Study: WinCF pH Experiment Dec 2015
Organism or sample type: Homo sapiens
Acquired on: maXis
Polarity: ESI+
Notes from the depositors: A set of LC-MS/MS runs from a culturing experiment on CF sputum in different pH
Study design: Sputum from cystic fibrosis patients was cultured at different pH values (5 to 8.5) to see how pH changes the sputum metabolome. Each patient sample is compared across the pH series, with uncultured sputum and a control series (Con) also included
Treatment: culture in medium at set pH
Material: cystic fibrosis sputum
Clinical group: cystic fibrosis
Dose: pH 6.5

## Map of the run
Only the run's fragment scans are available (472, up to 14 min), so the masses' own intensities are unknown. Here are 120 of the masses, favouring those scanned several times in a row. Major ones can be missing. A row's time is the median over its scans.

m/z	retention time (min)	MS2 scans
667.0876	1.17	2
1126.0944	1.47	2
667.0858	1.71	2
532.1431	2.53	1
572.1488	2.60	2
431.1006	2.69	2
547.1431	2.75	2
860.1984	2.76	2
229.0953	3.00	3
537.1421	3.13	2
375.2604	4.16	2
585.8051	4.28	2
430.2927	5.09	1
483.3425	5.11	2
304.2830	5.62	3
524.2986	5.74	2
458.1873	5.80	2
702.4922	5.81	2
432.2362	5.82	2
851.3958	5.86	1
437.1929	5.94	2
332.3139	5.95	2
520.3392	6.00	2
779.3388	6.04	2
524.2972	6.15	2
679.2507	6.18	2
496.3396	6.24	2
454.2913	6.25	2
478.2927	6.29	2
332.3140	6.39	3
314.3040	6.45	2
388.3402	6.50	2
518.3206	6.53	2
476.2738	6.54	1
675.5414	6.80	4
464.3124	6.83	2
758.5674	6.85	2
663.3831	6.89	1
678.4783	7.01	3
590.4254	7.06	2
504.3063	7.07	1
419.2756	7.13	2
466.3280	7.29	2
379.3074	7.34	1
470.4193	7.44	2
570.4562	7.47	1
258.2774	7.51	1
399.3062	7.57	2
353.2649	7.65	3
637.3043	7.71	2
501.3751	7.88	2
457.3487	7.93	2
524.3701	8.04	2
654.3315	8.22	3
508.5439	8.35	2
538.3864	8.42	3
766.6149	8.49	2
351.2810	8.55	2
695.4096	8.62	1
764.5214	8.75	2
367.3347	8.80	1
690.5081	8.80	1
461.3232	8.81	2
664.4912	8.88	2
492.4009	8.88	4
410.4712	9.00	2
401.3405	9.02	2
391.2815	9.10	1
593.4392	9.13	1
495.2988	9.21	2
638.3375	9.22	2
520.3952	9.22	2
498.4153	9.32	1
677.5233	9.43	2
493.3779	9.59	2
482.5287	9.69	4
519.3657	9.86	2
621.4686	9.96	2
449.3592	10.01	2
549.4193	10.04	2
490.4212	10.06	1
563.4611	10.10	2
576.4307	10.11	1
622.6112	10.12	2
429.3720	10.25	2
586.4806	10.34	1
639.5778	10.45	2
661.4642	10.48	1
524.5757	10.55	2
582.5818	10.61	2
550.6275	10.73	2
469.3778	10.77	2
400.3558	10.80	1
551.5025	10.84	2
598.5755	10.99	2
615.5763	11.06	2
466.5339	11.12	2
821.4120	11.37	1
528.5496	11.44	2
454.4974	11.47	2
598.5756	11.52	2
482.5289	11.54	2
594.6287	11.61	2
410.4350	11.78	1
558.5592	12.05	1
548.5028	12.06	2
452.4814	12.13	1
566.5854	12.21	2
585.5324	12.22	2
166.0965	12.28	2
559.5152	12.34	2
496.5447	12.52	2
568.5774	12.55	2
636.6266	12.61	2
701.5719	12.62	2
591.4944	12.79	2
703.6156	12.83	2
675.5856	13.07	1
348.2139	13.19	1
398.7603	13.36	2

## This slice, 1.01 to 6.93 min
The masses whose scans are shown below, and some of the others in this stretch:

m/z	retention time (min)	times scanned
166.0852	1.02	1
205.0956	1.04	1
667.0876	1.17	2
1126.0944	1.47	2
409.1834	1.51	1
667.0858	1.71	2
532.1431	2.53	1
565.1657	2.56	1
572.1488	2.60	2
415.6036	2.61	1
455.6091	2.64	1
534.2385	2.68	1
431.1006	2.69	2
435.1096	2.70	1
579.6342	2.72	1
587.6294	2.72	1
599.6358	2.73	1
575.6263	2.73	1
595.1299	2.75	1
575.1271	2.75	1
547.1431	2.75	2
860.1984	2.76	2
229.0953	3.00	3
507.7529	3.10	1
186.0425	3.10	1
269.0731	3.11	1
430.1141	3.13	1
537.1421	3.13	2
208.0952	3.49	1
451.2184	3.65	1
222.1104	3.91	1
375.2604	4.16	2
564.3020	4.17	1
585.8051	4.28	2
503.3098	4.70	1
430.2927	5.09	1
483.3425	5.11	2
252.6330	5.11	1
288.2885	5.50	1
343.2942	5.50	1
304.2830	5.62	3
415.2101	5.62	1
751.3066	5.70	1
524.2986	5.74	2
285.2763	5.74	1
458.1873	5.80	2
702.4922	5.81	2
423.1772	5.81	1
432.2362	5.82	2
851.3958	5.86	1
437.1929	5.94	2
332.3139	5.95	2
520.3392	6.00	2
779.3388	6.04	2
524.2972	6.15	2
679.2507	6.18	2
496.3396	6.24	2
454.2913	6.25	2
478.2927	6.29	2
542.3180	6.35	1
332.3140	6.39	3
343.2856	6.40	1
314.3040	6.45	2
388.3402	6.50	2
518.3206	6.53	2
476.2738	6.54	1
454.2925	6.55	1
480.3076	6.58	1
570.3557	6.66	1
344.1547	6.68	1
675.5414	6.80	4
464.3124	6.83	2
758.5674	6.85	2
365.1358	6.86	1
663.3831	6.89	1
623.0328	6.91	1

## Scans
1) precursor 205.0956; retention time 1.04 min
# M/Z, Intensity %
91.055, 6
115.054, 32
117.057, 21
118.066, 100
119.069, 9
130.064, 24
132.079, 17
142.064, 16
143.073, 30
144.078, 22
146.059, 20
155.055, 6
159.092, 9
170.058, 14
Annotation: Tryptophan, C11H12N2O2, [M+H]+, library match (level 2). SMILES NC(Cc1c[nH]c2ccccc12)C(=O)O. (Organoheterocyclic compounds > Indoles and derivatives).
Peak assignments: 91.055 C7H7+; 115.054 C9H7+ loss of C2H6N2O2; 117.057 C8H7N+•; 118.066 C8H8N+ loss of C3H5NO2; 130.064 C9H8N+ indolylmethyl (quinolinium); 132.079 C9H10N+ loss of C2H3NO2; 142.064 C10H8N+ loss of CH5NO2; 143.073 C10H9N+•; 146.059 C9H8NO+ loss of C2H5NO; 159.092 C10H11N2+ tryptophan immonium

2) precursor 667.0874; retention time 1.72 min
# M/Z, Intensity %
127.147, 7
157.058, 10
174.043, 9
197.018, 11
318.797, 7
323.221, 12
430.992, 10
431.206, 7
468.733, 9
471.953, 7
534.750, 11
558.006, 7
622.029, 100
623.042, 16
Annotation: Losses from the precursor: C2H7N to 622.029. Fragments with one fitting formula: 127.147 C9H19+. No formula scored well. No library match.

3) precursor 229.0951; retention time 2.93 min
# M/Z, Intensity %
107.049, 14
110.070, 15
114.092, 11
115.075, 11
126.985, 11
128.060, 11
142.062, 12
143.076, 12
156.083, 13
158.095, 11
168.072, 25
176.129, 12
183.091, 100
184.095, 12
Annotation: Ion C13H13N2O2+, likely [M+H]+ of C13H12N2O2; structure open.

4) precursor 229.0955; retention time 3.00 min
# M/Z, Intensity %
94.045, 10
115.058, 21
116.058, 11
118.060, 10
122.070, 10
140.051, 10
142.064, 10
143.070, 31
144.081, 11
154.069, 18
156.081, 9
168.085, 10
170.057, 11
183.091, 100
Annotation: Ion C13H13N2O2+, likely [M+H]+ of C13H12N2O2; structure open.

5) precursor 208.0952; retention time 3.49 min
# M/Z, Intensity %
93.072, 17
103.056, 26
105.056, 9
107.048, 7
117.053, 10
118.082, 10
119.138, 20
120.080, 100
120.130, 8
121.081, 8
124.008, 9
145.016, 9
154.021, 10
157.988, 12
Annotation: Ion C11H14NO3+, likely [M+H]+ of C11H13NO3; structure open. (p = 0.94). Class: Carboxylic acids and derivatives.
Possible structures for C11H13NO3 [M+H]+ (probability): 0.34 N-acetylphenylalanine, CC(=O)NC(Cc1ccccc1)C(=O)O; 0.66 none of these
Peak assignments: 107.048 C7H7O+; 117.053 C5H9O3+ loss of C6H5N; 120.080 C8H10N+ loss of C3H4O3

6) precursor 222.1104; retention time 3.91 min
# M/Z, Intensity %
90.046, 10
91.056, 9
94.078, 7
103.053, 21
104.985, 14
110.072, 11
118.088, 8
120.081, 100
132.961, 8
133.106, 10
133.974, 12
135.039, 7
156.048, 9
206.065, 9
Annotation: Ion C12H16NO3+, likely [M+H]+ of C12H15NO3; structure open. (p = 0.91).
Peak assignments: 90.046 C7H6+•; 103.053 C8H7+; 120.081 C8H10N+

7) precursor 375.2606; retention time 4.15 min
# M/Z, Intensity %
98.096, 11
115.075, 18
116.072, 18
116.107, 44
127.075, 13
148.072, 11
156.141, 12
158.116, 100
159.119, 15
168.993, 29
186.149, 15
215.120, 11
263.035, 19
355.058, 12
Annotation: Fragments with one fitting formula: 116.107 C6H14NO+, 98.096 C6H12N+. No formula scored well. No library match.

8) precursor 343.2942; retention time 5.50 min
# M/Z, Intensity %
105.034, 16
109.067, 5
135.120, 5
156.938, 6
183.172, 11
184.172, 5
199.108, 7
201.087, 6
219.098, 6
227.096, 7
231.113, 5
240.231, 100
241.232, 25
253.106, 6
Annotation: Composition C19H39N2O3+; not identified further. (p = 0.99). Class: Carboxylic acids and derivatives.
Peak assignments: 105.034 C7H5O+; 240.231 C15H30NO+

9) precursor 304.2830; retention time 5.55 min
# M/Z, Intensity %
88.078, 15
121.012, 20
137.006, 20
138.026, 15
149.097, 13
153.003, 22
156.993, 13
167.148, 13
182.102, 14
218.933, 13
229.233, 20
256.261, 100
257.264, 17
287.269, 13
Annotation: Composition C17H38NO3+; not identified further. Some main peaks are unassigned, so the spectrum may be mixed.

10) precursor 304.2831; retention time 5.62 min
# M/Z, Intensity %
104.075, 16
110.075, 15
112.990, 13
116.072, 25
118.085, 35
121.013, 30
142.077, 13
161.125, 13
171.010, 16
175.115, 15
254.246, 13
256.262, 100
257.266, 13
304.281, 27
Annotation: Ion formula probably C17H38NO3+. Some main peaks are unassigned, so the spectrum may be mixed.

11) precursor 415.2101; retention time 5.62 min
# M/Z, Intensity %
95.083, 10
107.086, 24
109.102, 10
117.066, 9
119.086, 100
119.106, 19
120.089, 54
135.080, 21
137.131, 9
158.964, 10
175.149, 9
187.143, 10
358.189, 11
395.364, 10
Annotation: Composition C24H31O6+; not identified further. (p = 0.93).
Possible structures (probability): 0.18 Gelomulide O, CC(=O)OC1CC(OC(C)=O)C2(C)C(CCC34OC3C3=C(C)C(=O)OC3CC42)C1(C)C as [M+H-H2O]+; 0.16 Dimethyldibenzylidene sorbitol, Cc1ccc(C2OC3COC(c4ccc(C)c(C)c4)OC3C(C(O)CO)O2)cc1C as [M+H]+; 0.66 none of these
Peak assignments: 107.086 C8H11+; 119.086 C9H11+; 119.106 C6H15O2+; 135.080 C9H11O+

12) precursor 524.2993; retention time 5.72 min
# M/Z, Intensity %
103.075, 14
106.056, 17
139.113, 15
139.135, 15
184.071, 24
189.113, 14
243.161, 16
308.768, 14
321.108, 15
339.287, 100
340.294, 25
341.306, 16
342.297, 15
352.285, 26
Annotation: Ion formula probably C24H47NO9P+. This scan alone may not settle the call. (p = 0.62).
Peak assignments: 103.075 C5H11O2+; 189.113 C12H15NO+•; 243.161 C16H21NO+•; 321.108 C13H22O7P+; 339.287 C21H39O3+; 342.297 C20H40NO3+; 352.285 C21H38NO3+

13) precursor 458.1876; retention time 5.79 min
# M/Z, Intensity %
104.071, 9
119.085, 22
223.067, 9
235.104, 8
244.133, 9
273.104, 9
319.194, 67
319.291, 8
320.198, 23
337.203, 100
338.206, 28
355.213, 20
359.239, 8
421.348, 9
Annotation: Fragments with one fitting formula: 119.085 C9H11+, 104.071 C4H10NO2+. No formula scored well. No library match.

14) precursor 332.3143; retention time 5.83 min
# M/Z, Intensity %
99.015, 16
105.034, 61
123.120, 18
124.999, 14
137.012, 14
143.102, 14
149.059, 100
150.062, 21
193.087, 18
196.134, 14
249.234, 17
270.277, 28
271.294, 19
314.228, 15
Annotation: Ion formula probably C19H42NO3+. This scan alone may not settle the call. Some main peaks are unassigned, so the spectrum may be mixed.

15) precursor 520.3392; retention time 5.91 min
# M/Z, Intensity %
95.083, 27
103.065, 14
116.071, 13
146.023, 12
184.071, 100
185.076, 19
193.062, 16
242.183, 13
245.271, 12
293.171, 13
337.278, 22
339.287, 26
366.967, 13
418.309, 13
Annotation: Composition C26H51NO7P+; not identified further. This scan alone may not settle the call.

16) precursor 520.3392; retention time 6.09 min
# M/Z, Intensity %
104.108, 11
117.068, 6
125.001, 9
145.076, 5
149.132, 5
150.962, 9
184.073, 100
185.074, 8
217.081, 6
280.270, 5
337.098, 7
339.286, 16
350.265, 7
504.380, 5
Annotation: lysophosphatidylcholine; LPC 18:2; C26H50NO7P; [M+H]+. Double-bond position and branching are not determined.
Peak assignments: 117.068 C9H9+; 149.132 C11H17+; 184.073 C5H15NO4P+; 339.286 C21H39O3+

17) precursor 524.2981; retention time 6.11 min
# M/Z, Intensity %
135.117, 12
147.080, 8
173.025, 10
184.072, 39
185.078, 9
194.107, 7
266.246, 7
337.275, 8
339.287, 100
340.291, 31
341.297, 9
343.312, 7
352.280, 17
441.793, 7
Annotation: Tentatively the lipid LPS 18:1 (C24H46NO9P, [M+H]+). This scan alone may not settle the call. (p = 0.53).
Peak assignments: 135.117 C10H15+; 147.080 C10H11O+; 184.072 C5H15NO4P+; 266.246 C17H32NO+; 339.287 C21H39O3+

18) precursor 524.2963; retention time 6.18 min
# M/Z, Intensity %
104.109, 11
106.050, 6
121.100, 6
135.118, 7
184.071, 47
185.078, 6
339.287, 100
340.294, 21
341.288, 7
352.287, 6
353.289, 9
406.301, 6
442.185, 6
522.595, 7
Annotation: Composition C24H47NO9P+; not identified further. (p = 0.98). Class: Glycerophospholipids.
Peak assignments: 106.050 C3H8NO3+; 339.287 C21H39O3+

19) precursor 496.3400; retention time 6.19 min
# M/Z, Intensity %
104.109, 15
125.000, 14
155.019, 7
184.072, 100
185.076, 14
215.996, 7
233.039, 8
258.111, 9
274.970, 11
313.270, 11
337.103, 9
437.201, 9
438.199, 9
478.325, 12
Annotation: Ion formula probably C24H51NO7P+. (p = 0.87). Class: Glycerophospholipids.
Peak assignments: 125.000 C2H6O4P+; 184.072 C5H15NO4P+; 478.325 C24H49NO6P+ loss of H2O

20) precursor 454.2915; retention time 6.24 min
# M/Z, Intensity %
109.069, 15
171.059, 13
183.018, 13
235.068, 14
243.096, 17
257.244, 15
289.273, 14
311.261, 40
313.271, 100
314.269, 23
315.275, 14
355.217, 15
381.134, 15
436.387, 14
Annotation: Ion formula probably C21H45NO7P+. This scan alone may not settle the call.

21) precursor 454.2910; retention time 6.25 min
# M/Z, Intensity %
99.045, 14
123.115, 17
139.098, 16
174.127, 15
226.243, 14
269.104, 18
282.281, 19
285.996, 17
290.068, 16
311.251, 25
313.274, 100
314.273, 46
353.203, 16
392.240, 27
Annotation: [M+H]+ of LPE 16:0, C21H44NO7P (rule-based lipid annotation). The spectrum gives chain length, not branching or attachment site.
Peak assignments: 123.115 C9H15+; 174.127 C12H16N+; 313.274 C19H37O3+

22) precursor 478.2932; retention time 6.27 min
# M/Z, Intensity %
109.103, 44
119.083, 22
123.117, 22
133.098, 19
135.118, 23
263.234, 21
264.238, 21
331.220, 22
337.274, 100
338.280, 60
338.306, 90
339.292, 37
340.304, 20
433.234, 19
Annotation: Ion formula probably C23H45NO7P+. This scan alone may not settle the call.

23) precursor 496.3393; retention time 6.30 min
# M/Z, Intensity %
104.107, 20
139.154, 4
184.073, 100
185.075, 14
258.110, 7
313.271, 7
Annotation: Level 3: LPC 16:0 | C24H50NO7P | [M+H]+.
Peak assignments: 104.107 C5H14NO+; 184.073 C5H15NO4P+; 313.271 C19H37O3+

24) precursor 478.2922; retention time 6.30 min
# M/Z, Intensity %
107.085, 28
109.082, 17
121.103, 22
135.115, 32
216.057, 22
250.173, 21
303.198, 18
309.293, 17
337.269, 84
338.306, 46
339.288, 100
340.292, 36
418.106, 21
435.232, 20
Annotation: Fragments are those of a lysophosphatidylethanolamine. Mass fits LPE 18:2, C23H44NO7P, as [M+H]+. The chain is known only by its carbons and double bonds.
Peak assignments: 107.085 C8H11+; 338.306 C21H40NO2+; 339.288 C21H39O3+

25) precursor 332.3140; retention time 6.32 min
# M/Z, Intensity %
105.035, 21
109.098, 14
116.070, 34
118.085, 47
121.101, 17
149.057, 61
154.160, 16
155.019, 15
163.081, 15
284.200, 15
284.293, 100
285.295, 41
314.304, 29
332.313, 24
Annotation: Ion formula probably C19H42NO3+. Some main peaks are unassigned, so the spectrum may be mixed.

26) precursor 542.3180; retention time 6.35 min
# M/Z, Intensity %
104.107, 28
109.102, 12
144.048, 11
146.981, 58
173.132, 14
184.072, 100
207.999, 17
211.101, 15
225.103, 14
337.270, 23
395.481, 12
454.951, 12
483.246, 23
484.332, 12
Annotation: Composition C26H50NNaO7P+; not identified further. (p = 0.93). Class: Glycerophospholipids. Another ion of the same compound would help confirm this.
Peak assignments: 104.107 C5H14NO+; 146.981 C2H5NaO4P+; 173.132 C13H17+; 483.246 C23H41NaO7P+ loss of C3H9N

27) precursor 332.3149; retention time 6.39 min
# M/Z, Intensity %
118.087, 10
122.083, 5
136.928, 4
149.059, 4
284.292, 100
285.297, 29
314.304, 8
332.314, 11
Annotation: Ion formula probably C19H42NO3+. This scan alone may not settle the call. (p = 0.82).
Peak assignments: 284.292 C18H38NO+ loss of CH4O2; 314.304 C19H40NO2+ loss of H2O; 332.314 precursor

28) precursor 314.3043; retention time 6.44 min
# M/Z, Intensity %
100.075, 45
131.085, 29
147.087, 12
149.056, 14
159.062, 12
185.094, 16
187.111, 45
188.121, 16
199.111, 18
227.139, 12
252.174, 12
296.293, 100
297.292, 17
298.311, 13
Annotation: Ion formula probably C19H40NO2+. Some main peaks are unassigned, so the spectrum may be mixed.

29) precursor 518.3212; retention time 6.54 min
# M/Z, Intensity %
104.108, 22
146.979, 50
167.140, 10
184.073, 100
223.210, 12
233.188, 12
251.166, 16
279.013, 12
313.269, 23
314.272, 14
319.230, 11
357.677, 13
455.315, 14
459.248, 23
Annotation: Tentatively the lipid LPC 18:3 (C26H48NO7P, [M+H]+). (p = 0.54).
Peak assignments: 184.073 C5H15NO4P+; 233.188 C16H25O+; 251.166 C18H21N+•; 319.230 C23H29N+•; 455.315 C25H46NO4P+•; 459.248 C23H40O7P+ loss of C3H9N

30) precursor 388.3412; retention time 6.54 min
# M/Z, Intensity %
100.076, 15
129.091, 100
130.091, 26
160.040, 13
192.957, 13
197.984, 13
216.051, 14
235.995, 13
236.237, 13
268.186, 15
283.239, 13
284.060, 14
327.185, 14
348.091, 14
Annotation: Ion formula probably C22H46NO4+. This scan alone may not settle the call. Some main peaks are unassigned, so the spectrum may be mixed.

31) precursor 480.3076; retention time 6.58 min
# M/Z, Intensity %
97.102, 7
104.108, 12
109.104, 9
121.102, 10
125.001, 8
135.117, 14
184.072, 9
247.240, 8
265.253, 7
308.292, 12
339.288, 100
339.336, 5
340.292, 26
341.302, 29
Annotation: Composition C23H47NO7P+; not identified further. (p = 0.98). Class: Glycerophospholipids.
Peak assignments: 121.102 C9H13+; 135.117 C10H15+; 184.072 C5H15NO4P+; 247.240 C18H31+; 265.253 C18H33O+; 308.292 C20H38NO+; 339.288 C21H39O3+; 341.302 C21H41O3+

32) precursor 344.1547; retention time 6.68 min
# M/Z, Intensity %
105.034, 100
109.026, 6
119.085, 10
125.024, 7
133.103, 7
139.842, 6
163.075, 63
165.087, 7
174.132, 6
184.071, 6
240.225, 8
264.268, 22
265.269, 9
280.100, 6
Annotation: Ion formula probably C20H23O5+. The selected precursor is its M+1 isotope peak. (p = 0.59)

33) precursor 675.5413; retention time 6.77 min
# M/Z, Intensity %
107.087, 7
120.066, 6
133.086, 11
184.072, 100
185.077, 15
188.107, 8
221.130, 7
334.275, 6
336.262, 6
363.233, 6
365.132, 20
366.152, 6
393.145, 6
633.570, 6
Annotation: [M+H]+ of SM 32:1;O2, C37H75N2O6P (rule-based lipid annotation).
Peak assignments: 120.066 C4H10NO3+; 184.072 C5H15NO4P+; 188.107 C12H14NO+; 221.130 C10H22O3P+; 334.275 C21H36NO2+

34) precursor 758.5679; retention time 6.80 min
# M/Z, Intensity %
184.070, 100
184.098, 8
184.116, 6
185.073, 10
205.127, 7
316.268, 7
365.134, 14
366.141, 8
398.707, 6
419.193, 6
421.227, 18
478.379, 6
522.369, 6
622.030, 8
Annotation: Ion formula probably C42H81NO8P+. This scan alone may not settle the call.

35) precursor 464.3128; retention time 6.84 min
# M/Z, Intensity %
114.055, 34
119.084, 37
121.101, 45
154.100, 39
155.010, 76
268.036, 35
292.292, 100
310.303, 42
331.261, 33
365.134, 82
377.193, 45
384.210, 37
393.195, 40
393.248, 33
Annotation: Ion formula probably C23H47NO6P+. This scan alone may not settle the call.

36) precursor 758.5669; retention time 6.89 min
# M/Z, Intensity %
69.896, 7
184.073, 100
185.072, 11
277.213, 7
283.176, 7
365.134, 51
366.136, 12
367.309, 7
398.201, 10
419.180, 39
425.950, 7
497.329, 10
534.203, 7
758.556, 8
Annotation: Level 3: PC 34:2 | C42H80NO8P | [M+H]+.
Peak assignments: 184.073 C5H15NO4P+; 365.134 C15H26O8P+; 419.180 C19H32O8P+

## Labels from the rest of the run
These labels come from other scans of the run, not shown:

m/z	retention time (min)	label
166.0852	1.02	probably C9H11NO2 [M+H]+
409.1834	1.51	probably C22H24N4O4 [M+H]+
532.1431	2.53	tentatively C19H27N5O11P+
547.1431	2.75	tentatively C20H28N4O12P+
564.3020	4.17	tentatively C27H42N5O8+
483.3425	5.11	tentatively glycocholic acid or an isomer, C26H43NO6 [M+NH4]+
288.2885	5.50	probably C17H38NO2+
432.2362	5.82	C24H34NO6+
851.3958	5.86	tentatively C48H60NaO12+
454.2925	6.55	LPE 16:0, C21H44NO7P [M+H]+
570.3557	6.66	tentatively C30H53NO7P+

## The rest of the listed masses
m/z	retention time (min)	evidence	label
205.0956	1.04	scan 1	putatively Tryptophan, C11H12N2O2 [M+H]+
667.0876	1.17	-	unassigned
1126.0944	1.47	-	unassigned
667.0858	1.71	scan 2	unassigned
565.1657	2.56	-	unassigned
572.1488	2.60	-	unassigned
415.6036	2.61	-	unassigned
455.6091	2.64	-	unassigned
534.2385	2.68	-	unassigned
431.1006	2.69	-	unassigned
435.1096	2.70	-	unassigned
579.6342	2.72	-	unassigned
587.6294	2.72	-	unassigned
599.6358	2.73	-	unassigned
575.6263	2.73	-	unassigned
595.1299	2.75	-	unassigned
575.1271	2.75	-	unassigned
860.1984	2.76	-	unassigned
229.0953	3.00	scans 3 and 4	probably C13H12N2O2 [M+H]+
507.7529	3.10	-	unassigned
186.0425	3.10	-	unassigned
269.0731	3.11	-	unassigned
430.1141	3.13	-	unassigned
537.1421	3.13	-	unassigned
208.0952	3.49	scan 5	probably C11H13NO3 [M+H]+
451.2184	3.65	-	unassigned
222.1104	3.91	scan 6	probably C12H15NO3 [M+H]+
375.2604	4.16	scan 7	unassigned
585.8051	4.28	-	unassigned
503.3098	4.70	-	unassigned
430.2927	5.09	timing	probably [M+H-2H2O]+ of the molecule that gives 483.3425 (tentatively glycocholic acid or an isomer)
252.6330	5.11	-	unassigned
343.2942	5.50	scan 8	C19H39N2O3+
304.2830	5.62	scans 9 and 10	probably C17H38NO3+ (the spectrum may be mixed)
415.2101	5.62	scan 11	C24H31O6+
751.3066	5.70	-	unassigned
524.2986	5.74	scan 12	tentatively C24H47NO9P+
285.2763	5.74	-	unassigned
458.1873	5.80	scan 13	unassigned
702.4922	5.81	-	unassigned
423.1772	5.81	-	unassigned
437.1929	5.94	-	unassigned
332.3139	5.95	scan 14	tentatively C19H42NO3+ (the spectrum may be mixed)
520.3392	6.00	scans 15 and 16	LPC 18:2, C26H50NO7P [M+H]+
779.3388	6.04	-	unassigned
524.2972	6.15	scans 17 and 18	tentatively LPS 18:1, C24H46NO9P [M+H]+
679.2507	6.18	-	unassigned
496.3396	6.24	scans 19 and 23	LPC 16:0, C24H50NO7P [M+H]+
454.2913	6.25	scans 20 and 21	LPE 16:0, C21H44NO7P [M+H]+
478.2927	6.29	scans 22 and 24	LPE 18:2, C23H44NO7P [M+H]+
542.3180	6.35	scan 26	probably C26H50NNaO7P+
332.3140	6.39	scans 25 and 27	tentatively C19H42NO3+ (the spectrum may be mixed)
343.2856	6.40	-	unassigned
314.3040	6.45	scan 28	tentatively C19H40NO2+ (the spectrum may be mixed)
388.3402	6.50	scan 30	tentatively C22H46NO4+ (the spectrum may be mixed)
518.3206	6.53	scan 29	tentatively LPC 18:3, C26H48NO7P [M+H]+
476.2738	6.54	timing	probably [M+Na]+ of the molecule that gives 454.2925 (LPE 16:0)
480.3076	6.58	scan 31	C23H47NO7P+
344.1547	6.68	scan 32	perhaps an isotope peak of C20H23O5+
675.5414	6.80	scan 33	SM 32:1;O2, C37H75N2O6P [M+H]+
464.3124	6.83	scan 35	tentatively C23H47NO6P+
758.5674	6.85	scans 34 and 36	PC 34:2, C42H80NO8P [M+H]+
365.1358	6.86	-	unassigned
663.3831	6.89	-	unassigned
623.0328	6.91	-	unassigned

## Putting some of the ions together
- At 5.11 min, 2 masses probably come from one molecule, tentatively glycocholic acid or an isomer (C26H43NO6): 483.3425 [M+NH4]+ and 430.2927 [M+H-2H2O]+.
- At 6.55 min, 2 masses probably come from one molecule, LPE 16:0 (C21H44NO7P): 454.2925 [M+H]+ and 476.2738 [M+Na]+.